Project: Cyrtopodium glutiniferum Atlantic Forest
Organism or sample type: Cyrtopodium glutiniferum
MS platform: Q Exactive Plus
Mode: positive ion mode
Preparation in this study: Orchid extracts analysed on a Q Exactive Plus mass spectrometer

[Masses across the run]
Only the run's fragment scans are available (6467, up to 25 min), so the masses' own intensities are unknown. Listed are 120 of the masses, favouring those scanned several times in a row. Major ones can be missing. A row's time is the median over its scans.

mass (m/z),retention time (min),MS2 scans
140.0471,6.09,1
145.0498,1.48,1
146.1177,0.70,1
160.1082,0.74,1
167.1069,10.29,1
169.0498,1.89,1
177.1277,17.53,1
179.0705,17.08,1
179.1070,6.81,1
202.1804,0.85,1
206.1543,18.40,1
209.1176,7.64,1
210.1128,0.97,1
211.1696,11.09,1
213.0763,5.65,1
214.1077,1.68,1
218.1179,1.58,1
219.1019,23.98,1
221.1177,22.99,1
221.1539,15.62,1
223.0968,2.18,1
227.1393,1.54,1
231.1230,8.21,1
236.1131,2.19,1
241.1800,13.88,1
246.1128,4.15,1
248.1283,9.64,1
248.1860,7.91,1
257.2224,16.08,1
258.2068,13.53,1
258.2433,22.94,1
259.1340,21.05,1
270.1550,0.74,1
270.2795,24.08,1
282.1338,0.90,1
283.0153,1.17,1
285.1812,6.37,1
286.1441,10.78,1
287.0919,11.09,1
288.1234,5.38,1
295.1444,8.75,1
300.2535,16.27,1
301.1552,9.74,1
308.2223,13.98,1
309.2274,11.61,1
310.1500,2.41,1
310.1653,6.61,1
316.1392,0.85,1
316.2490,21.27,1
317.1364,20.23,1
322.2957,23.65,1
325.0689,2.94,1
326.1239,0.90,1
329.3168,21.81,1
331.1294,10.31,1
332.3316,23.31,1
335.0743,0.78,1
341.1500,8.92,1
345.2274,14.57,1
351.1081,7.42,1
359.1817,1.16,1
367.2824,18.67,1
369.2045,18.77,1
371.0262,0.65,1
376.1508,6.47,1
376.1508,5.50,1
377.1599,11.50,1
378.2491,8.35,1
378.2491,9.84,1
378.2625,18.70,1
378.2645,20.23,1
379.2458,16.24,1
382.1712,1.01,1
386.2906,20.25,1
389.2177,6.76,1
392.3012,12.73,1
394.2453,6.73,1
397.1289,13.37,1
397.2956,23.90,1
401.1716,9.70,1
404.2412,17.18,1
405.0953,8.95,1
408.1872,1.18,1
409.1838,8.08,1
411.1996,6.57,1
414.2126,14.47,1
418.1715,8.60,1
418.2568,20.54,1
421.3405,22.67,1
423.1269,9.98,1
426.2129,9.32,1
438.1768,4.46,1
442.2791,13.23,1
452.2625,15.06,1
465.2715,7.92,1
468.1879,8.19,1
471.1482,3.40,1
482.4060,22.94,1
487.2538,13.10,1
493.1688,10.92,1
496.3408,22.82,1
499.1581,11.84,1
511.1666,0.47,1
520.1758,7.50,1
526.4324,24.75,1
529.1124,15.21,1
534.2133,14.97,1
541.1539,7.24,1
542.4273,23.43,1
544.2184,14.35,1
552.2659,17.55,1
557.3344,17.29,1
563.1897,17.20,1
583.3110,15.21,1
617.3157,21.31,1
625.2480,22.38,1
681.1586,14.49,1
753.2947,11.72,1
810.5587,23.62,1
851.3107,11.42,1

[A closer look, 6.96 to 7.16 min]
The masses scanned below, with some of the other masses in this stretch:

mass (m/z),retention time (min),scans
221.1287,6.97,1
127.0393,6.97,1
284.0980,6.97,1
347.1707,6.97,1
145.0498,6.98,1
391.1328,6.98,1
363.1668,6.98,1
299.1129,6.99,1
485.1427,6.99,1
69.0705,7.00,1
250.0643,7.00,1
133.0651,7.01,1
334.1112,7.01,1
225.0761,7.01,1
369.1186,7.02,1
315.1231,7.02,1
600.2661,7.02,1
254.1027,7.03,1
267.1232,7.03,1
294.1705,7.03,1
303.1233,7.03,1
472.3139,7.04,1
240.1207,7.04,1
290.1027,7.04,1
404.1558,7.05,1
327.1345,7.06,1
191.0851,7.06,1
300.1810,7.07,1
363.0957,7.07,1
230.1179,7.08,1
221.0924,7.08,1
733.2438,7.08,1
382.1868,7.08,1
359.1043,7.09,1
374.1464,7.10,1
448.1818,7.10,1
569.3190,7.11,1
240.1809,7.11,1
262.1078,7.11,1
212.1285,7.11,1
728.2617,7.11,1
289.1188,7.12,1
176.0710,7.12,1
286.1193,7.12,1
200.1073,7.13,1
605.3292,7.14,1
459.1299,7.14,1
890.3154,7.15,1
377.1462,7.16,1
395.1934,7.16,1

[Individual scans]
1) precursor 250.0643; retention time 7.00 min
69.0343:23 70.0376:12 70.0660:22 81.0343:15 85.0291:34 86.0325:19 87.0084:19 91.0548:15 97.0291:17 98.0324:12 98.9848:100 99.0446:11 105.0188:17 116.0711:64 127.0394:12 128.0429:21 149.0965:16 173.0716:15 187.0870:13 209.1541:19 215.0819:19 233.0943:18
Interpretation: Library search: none. No formula scored well. By mass alone: 149.0965 C10H13O+, 97.0291 C5H5O2+, 91.0548 C7H7+, 85.0291 C4H5O2+, 81.0343 C5H5O+. Often a marker: 91.0548 (benzyl or tropylium); isomers are possible.

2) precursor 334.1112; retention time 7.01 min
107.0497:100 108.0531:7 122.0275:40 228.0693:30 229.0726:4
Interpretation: Ion C17H20NO4S+, likely [M+H]+ of C17H19NO4S; structure open. (p = 0.99). Likely class: Carboxylic acids and derivatives.
Peak formulas, by exact mass: 228.0693: C10H14NO3S+ (loss of C7H6O) | 122.0275: C3H8NO2S+ | 107.0497: C7H7O+

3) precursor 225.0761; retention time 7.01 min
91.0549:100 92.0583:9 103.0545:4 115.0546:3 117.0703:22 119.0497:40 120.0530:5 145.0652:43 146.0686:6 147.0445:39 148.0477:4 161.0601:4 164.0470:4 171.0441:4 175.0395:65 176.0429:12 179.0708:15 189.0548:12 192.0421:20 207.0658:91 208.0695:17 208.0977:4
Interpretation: Formula C11H12O5, ion [M+H]+. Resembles Sinapic acid (c1(C=CC(=O)O)cc(OC)c(O)c(OC)c1) but not peak for peak; possibly an isomer. Belongs to Phenylpropanoids and polyketides / Cinnamic acids and derivatives.
Peak formulas, by exact mass: 207.0658: C11H11O4+ (loss of H2O) | 192.0421: C10H8O4+• | 179.0708: C10H11O3+ (loss of CH2O2) | 175.0395: C10H7O3+ | 147.0445: C9H7O2+ (loss of C2H6O3) | 119.0497: C8H7O+ (loss of C3H6O4) | 91.0549: C7H7+ (loss of C4H6O5)

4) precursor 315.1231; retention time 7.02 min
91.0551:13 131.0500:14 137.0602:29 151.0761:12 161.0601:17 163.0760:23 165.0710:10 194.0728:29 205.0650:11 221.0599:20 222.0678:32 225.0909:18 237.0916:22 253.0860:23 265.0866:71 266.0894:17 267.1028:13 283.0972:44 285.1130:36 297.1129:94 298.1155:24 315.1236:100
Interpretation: The ion is C18H19O5+. (p = 1.00).
Peak formulas, by exact mass: 315.1236: C18H19O5+ precursor | 297.1129: C18H17O4+ (loss of H2O) | 285.1130: C17H17O4+ (loss of CH2O) | 283.0972: C17H15O4+ (loss of CH4O) | 267.1028: C17H15O3+ (loss of CH4O2) | 265.0866: C17H13O3+ | 237.0916: C16H13O2+ (loss of C2H6O3) | 222.0678: C15H10O2+• | 221.0599: C15H9O2+ | 205.0650: C15H9O+ | 194.0728: C14H10O+• | 165.0710: C13H9+ (loss of C5H10O5) | 163.0760: C10H11O2+ (loss of C8H8O3) | 161.0601: C10H9O2+ (loss of C8H10O3) | 151.0761: C9H11O2+ (loss of C9H8O3) | 137.0602: C8H9O2+ (loss of C10H10O3) | 131.0500: C9H7O+ (loss of C9H12O4) | 91.0551: C7H7+

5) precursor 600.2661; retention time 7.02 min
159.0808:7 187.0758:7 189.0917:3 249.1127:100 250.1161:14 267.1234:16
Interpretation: Putatively Lyoniresinol 9'-glucoside (C28H38O13, [M+NH4]+): COc1cc(C2c3c(cc(OC)c(O)c3OC)CC(CO)C2COC2OC(CO)C(O)C(O)C2O)cc(OC)c1O The spectrum does not separate it from COc1cc(C2c3cc(OC)c(OC4OC(CO)C(O)C(O)C4O)c(OC)c3CC(CO)C2CO)cc(OC)c1O. Compound class: Lignans, neolignans and related compounds / Lignan glycosides.
Peak formulas, by exact mass: 267.1234: C14H19O5+ | 249.1127: C14H17O4+ | 189.0917: C12H13O2+ | 187.0758: C12H11O2+ | 159.0808: C11H11O+

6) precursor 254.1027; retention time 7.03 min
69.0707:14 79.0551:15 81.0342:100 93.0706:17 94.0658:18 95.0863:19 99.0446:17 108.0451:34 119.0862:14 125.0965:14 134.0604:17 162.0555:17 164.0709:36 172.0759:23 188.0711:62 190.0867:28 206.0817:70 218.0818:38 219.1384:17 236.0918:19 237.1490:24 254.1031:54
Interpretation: The ion is C12H16NO5+. (p = 0.99).
Peak formulas, by exact mass: 254.1031: C12H16NO5+ precursor | 218.0818: C12H12NO3+ (loss of 2 H2O) | 206.0817: C11H12NO3+ (loss of CH4O2) | 190.0867: C11H12NO2+ (loss of CH2O2 + H2O) | 188.0711: C11H10NO2+ | 172.0759: C11H10NO+ | 164.0709: C9H10NO2+ (loss of C3H6O3) | 162.0555: C9H8NO2+ (loss of C3H8O3) | 134.0604: C8H8NO+ (loss of C4H8O4) | 125.0965: C8H13O+ (loss of C4H3NO4) | 119.0862: C9H11+ (loss of C3H5NO5) | 108.0451: C6H6NO+ (loss of C6H10O4) | 99.0446: C5H7O2+ (loss of C7H9NO3) | 95.0863: C7H11+ (loss of C5H5NO5) | 94.0658: C6H8N+ (loss of C6H8O5) | 93.0706: C7H9+ (loss of C5H7NO5) | 81.0342: C5H5O+ (loss of C7H11NO4) | 79.0551: C6H7+ (loss of C6H9NO5) | 69.0707: C5H9+ (loss of C7H7NO5)

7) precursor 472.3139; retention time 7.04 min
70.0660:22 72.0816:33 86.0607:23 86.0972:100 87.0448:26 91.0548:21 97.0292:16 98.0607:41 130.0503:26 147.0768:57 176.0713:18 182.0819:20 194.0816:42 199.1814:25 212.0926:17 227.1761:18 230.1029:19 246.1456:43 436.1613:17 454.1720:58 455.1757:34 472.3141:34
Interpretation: Ion C22H42N5O6+, likely [M+H]+ of C22H41N5O6; structure open. (p = 0.94).
Peak formulas, by exact mass: 472.3141: C22H42N5O6+ precursor | 246.1456: C10H20N3O4+ | 230.1029: C10H16NO5+ | 227.1761: C12H23N2O2+ | 212.0926: C10H14NO4+ | 199.1814: C11H23N2O+ | 194.0816: C10H12NO3+ | 182.0819: C9H12NO3+ | 176.0713: C10H10NO2+ | 147.0768: C5H11N2O3+ | 130.0503: C5H8NO3+ | 98.0607: C5H8NO+ | 97.0292: C5H5O2+ | 91.0548: C7H7+ | 87.0448: C4H7O2+ | 86.0972: C5H12N+ | 86.0607: C4H8NO+ | 72.0816: C4H10N+ | 70.0660: C4H8N+

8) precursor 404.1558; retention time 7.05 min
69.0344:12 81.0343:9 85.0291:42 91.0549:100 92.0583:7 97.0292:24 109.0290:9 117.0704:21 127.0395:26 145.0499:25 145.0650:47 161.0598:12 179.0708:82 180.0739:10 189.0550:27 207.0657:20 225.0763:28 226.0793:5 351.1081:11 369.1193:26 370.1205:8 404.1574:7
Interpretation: Ion C17H26NO10+, likely [M+NH4]+ of C17H22O10; structure open. (p = 0.99).
Peak formulas, by exact mass: 404.1574: C17H26NO10+ precursor | 369.1193: C17H21O9+ (loss of H2O + NH3) | 225.0763: C11H13O5+ (loss of C6H13NO5) | 207.0657: C11H11O4+ (loss of C6H15NO6) | 189.0550: C11H9O3+ | 179.0708: C10H11O3+ | 161.0598: C10H9O2+ | 145.0650: C10H9O+ | 145.0499: C6H9O4+ | 127.0395: C6H7O3+ | 117.0704: C9H9+ | 109.0290: C6H5O2+ | 97.0292: C5H5O2+ | 91.0549: C7H7+ | 85.0291: C4H5O2+ | 81.0343: C5H5O+ | 69.0344: C4H5O+

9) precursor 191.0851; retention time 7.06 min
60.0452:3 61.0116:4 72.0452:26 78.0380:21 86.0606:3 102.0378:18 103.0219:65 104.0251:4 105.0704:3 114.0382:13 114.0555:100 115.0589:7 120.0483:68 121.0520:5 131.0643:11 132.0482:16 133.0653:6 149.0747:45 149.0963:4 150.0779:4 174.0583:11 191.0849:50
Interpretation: Ion C7H15N2O2S+, likely [M+H]+ of C7H14N2O2S; structure open. (p = 0.89). Likely class: Carboxylic acids and derivatives.
Peak formulas, by exact mass: 191.0849: C7H15N2O2S+ precursor | 174.0583: C7H12NO2S+ (loss of NH3) | 149.0747: C5H13N2OS+ (loss of C2H2O) | 132.0482: C5H10NOS+ (loss of C2H5NO) | 131.0643: C5H11N2S+ (loss of C2H4O2) | 120.0483: C4H10NOS+ (loss of C3H5NO) | 114.0555: C5H8NO2+ (loss of C2H7NS) | 114.0382: C5H8NS+ (loss of C2H7NO2) | 103.0219: C4H7OS+ (loss of C3H8N2O) | 102.0378: C4H8NS+ (loss of C3H7NO2) | 78.0380: C2H8NS+ (loss of C5H7NO2) | 72.0452: C3H6NO+ (loss of C4H9NOS) | 61.0116: C2H5S+ (loss of C5H10N2O2)
Possible structures for C7H14N2O2S [M+H]+ (probability): S-[2-(3-aminopropanoylamino)ethyl] ethanethioate, CC(=O)SCCNC(=O)CCN (21%) | CC(=O)NCCC(=O)SCCN (in silico) (4%) | something else (75%)

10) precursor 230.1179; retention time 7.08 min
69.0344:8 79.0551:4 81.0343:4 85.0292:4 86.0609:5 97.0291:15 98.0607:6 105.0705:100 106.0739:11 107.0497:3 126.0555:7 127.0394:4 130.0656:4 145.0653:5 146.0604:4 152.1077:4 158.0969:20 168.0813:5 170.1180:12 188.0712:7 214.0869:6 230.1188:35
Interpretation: The ion is C14H16NO2+. (p = 0.97).
Peak formulas, by exact mass: 230.1188: C14H16NO2+ precursor | 214.0869: C13H12NO2+ (loss of CH4) | 188.0712: C11H10NO2+ (loss of C3H6) | 168.0813: C12H10N+ (loss of C2H6O2) | 158.0969: C11H12N+ (loss of C3H4O2) | 145.0653: C10H9O+ (loss of C4H7NO) | 126.0555: C6H8NO2+ (loss of C8H8) | 105.0705: C8H9+ (loss of C6H7NO2) | 98.0607: C5H8NO+ (loss of C9H8O) | 97.0291: C5H5O2+ (loss of C9H11N) | 86.0609: C4H8NO+ (loss of C10H8O) | 81.0343: C5H5O+ (loss of C9H11NO) | 69.0344: C4H5O+ (loss of C10H11NO)

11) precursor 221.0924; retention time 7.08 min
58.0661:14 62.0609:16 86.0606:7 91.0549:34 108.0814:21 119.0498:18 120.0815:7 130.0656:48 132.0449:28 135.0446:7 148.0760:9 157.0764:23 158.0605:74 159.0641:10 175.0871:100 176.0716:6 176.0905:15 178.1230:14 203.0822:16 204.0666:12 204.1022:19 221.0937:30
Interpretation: The ion is C11H13N2O3+. (p = 1.00).
Peak formulas, by exact mass: 221.0937: C11H13N2O3+ precursor | 204.0666: C11H10NO3+ (loss of NH3) | 203.0822: C11H11N2O2+ (loss of H2O) | 176.0716: C10H10NO2+ (loss of CH3NO) | 175.0871: C10H11N2O+ (loss of CH2O2) | 158.0605: C10H8NO+ (loss of CH5NO2) | 157.0764: C10H9N2+ (loss of CH2O2 + H2O) | 148.0760: C9H10NO+ (loss of C2H3NO2) | 135.0446: C8H7O2+ (loss of C3H6N2O) | 132.0449: C8H6NO+ (loss of C3H7NO2) | 130.0656: C9H8N+ (loss of C2H5NO3) | 120.0815: C8H10N+ (loss of C3H3NO3) | 119.0498: C8H7O+ (loss of C3H6N2O2) | 108.0814: C7H10N+ (loss of C4H3NO3) | 91.0549: C7H7+ (loss of C4H6N2O3) | 86.0606: C4H8NO+ (loss of C7H5NO2) | 62.0609: C2H8NO+ (loss of C9H5NO2) | 58.0661: C3H8N+ (loss of C8H5NO3)

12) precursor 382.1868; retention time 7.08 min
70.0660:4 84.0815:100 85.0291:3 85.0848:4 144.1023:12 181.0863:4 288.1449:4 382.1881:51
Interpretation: Tentative composition C19H28NO7+. (p = 0.67).
Peak formulas, by exact mass: 382.1881: C19H28NO7+ precursor | 288.1449: C13H22NO6+ (loss of C6H6O) | 181.0863: C10H13O3+ | 144.1023: C7H14NO2+ | 84.0815: C5H10N+

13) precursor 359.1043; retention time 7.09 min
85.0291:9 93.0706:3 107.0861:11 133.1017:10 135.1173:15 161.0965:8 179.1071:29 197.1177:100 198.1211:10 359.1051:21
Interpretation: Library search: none. Ranked ion formulas (unconfirmed): C11H24N2O7PS+, score 0.48; C19H20O5P+, score 0.35. By mass alone: 161.0965 C11H13O+, 135.1173 C10H15+, 133.1017 C10H13+, 107.0861 C8H11+, 85.0291 C4H5O2+.

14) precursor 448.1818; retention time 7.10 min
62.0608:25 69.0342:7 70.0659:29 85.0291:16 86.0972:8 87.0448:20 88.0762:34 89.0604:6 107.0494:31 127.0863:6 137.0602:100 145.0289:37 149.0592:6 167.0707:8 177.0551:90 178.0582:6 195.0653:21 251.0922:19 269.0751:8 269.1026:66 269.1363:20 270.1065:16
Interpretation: The ion is C19H30NO11+. (p = 0.97).
Peak formulas, by exact mass: 269.1026: C13H17O6+ (loss of C6H13NO5) | 251.0922: C13H15O5+ (loss of C6H15NO6) | 195.0653: C10H11O4+ | 177.0551: C10H9O3+ | 167.0707: C9H11O3+ | 145.0289: C9H5O2+ | 137.0602: C8H9O2+ | 107.0494: C7H7O+ | 89.0604: C4H9O2+ | 87.0448: C4H7O2+ | 85.0291: C4H5O2+ | 69.0342: C4H5O+

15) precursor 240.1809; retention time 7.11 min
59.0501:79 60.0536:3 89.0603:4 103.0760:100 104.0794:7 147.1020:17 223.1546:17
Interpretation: C10H22O5, seen as [M+NH4]+; assigned to Tetraglyme, COCCOCCOCCOCCOC. (p = 0.99). Likely class: Organooxygen compounds.
Peak formulas, by exact mass: 223.1546: C10H23O5+ (loss of NH3) | 147.1020: C7H15O3+ (piece *CCOCCOCCOC) | 103.0760: C5H11O2+ (piece *CCOCCOC) | 59.0501: C3H7O+
Possible structures for C10H22O5 [M+NH4]+ (probability): Tetraglyme, COCCOCCOCCOCCOC (99%) | something else (1%)

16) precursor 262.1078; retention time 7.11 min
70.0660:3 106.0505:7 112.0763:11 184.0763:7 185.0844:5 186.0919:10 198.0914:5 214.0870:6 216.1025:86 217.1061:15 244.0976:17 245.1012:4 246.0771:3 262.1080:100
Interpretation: Ion C14H16NO4+, likely [M+H]+ of C14H15NO4; structure open. (p = 0.85).
Peak formulas, by exact mass: 262.1080: C14H16NO4+ precursor | 244.0976: C14H14NO3+ (loss of H2O) | 216.1025: C13H14NO2+ (loss of CH2O2) | 214.0870: C13H12NO2+ (loss of CH4O2) | 198.0914: C13H12NO+ (loss of CH2O2 + H2O) | 186.0919: C12H12NO+ (loss of C2H4O3) | 184.0763: C12H10NO+ (loss of C2H6O3) | 112.0763: C6H10NO+ (loss of C8H6O3) | 106.0505: C3H8NO3+ (loss of C11H8O)

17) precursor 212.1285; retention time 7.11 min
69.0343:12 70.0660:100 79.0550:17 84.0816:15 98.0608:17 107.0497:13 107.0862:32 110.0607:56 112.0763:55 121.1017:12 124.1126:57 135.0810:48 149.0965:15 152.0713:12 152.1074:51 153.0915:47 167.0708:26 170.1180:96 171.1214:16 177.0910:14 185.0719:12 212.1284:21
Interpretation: The ion is C11H18NO3+. May be an in-source fragment. (p = 0.99).
Peak formulas, by exact mass: 212.1284: C11H18NO3+ precursor | 177.0910: C11H13O2+ (loss of H2O + NH3) | 170.1180: C9H16NO2+ (loss of C2H2O) | 167.0708: C9H11O3+ (loss of C2H7N) | 153.0915: C9H13O2+ (loss of C2H5NO) | 152.1074: C9H14NO+ (loss of C2H4O2) | 152.0713: C8H10NO2+ (loss of C3H8O) | 149.0965: C10H13O+ (loss of CH5NO2) | 135.0810: C9H11O+ (loss of C2H7NO2) | 124.1126: C8H14N+ (loss of C3H4O3) | 121.1017: C9H13+ (loss of C2H5NO3) | 112.0763: C6H10NO+ (loss of C5H8O2) | 110.0607: C6H8NO+ (loss of C5H10O2) | 107.0862: C8H11+ (loss of C3H7NO3) | 107.0497: C7H7O+ (loss of C4H11NO2) | 98.0608: C5H8NO+ (loss of C6H10O2) | 84.0816: C5H10N+ (loss of C6H8O3) | 79.0550: C6H7+ (loss of C5H11NO3) | 70.0660: C4H8N+ (loss of C7H10O3) | 69.0343: C4H5O+ (loss of C7H13NO2)

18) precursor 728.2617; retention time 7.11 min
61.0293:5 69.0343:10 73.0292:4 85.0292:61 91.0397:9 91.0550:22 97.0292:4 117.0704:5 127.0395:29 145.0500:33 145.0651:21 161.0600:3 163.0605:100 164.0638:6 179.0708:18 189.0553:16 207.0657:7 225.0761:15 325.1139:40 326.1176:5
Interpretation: Ion C29H46NO20+, likely [M+NH4]+ of C29H42O20; structure open. (p = 0.97). Likely class: Organooxygen compounds.
Peak formulas, by exact mass: 325.1139: C12H21O10+ | 225.0761: C11H13O5+ | 207.0657: C11H11O4+ | 189.0553: C11H9O3+ | 179.0708: C10H11O3+ | 163.0605: C6H11O5+ | 145.0651: C10H9O+ | 145.0500: C6H9O4+ | 127.0395: C6H7O3+ | 117.0704: C9H9+ | 97.0292: C5H5O2+ | 91.0550: C7H7+ | 91.0397: C3H7O3+ | 85.0292: C4H5O2+ | 73.0292: C3H5O2+ | 69.0343: C4H5O+ | 61.0293: C2H5O2+

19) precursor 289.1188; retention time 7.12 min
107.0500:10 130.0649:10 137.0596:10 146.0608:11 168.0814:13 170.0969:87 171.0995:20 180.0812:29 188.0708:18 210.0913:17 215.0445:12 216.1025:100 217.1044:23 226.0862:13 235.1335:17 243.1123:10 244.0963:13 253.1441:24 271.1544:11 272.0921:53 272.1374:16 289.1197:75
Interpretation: Ion C15H17N2O4+, likely [M+H]+ of C15H16N2O4; structure open. (p = 0.98).
Peak formulas, by exact mass: 289.1197: C15H17N2O4+ precursor | 272.0921: C15H14NO4+ (loss of NH3) | 216.1025: C13H14NO2+ (loss of C2H3NO2) | 188.0708: C11H10NO2+ (loss of C4H7NO2) | 180.0812: C13H10N+ (loss of C2H7NO4) | 170.0969: C12H12N+ (loss of C3H5NO4) | 168.0814: C12H10N+ (loss of C3H7NO4) | 146.0608: C9H8NO+ (loss of C6H9NO3) | 137.0596: C8H9O2+ (loss of C7H8N2O2) | 130.0649: C9H8N+ (loss of C6H9NO4) | 107.0500: C7H7O+ (loss of C8H10N2O3)
Possible structures for C15H16N2O4 [M+H]+ (probability): O=C(O)CCC1NC(C(=O)O)Cc2c1[nH]c1ccccc21 (18%) | O=C(O)CCC1(C(=O)O)NCCc2c1[nH]c1ccccc21 (3%) | something else (79%)

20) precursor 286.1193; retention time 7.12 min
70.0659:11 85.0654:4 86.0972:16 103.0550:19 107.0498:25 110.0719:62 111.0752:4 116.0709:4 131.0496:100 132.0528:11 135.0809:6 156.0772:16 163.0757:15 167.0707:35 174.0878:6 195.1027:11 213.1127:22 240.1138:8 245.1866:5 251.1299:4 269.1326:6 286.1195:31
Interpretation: Ion C15H16N3O3+, likely [M+H]+ of C15H15N3O3; structure open. (p = 0.75).
Peak formulas, by exact mass: 286.1195: C15H16N3O3+ precursor | 240.1138: C14H14N3O+ (loss of CH2O2) | 167.0707: C9H11O3+ (loss of C6H5N3) | 163.0757: C10H11O2+ (loss of C5H5N3O) | 156.0772: C6H10N3O2+ (loss of C9H6O) | 135.0809: C9H11O+ (loss of C6H5N3O2) | 131.0496: C9H7O+ (loss of C6H9N3O2) | 110.0719: C5H8N3+ (loss of C10H8O3) | 107.0498: C7H7O+ (loss of C8H9N3O2) | 103.0550: C8H7+ (loss of C7H9N3O3) | 70.0659: C4H8N+

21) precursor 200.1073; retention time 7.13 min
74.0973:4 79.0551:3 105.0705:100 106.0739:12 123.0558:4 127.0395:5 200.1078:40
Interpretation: The ion is C13H14NO+. (p = 0.96).
Peak formulas, by exact mass: 200.1078: C13H14NO+ precursor | 105.0705: C8H9+ (loss of C5H5NO)

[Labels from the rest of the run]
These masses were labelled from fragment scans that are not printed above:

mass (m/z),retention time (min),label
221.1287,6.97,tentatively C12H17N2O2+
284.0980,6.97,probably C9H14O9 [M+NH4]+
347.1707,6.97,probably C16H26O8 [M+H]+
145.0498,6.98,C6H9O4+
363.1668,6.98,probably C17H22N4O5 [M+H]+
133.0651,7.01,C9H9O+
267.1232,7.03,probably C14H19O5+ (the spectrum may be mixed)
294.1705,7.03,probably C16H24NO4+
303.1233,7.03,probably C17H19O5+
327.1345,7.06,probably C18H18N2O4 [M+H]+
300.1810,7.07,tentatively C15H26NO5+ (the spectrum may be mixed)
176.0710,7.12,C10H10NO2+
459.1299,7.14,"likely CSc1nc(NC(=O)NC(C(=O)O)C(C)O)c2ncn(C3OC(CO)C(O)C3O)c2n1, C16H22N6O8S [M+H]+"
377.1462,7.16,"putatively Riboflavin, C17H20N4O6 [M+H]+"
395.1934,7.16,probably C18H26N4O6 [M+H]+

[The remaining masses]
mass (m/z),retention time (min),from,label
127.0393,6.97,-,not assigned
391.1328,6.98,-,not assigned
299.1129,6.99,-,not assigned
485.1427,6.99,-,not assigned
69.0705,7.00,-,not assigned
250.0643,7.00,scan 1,not assigned
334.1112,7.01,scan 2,probably C17H19NO4S [M+H]+
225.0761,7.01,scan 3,"tentatively Sinapic acid or an isomer, C11H12O5 [M+H]+"
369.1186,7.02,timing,probably [M+H-H2O]+ of the molecule that gives 404.1558 (C17H22O10)
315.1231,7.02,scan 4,C18H19O5+
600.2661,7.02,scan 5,"putatively Lyoniresinol 9'-glucoside or an isomer, C28H38O13 [M+NH4]+"
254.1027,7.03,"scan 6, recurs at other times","C12H16NO5+ (perhaps background, or a peak's tail)"
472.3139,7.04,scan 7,probably C22H41N5O6 [M+H]+
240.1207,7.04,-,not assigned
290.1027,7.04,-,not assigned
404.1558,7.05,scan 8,probably C17H22O10 [M+NH4]+
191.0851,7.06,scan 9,probably C7H14N2O2S [M+H]+
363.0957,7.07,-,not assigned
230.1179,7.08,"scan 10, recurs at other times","C14H16NO2+ (perhaps background, or a peak's tail)"
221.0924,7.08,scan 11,C11H13N2O3+
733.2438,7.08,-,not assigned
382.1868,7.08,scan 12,tentatively C19H28NO7+
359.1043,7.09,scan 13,not assigned
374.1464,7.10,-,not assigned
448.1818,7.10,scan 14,C19H30NO11+
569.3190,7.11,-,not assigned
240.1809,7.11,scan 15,"Tetraglyme, C10H22O5 [M+NH4]+, usually a lab contaminant"
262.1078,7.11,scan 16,probably C14H15NO4 [M+H]+
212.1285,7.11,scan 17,C11H18NO3+
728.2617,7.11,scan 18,probably C29H42O20 [M+NH4]+
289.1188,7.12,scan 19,probably C15H16N2O4 [M+H]+
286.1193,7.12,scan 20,probably C15H15N3O3 [M+H]+
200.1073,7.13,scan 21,C13H14NO+
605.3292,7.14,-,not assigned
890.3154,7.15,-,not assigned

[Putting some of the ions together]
- At 7.05 min, 2 masses probably come from one molecule, C17H22O10: 404.1558 [M+NH4]+ and 369.1186 [M+H-H2O]+.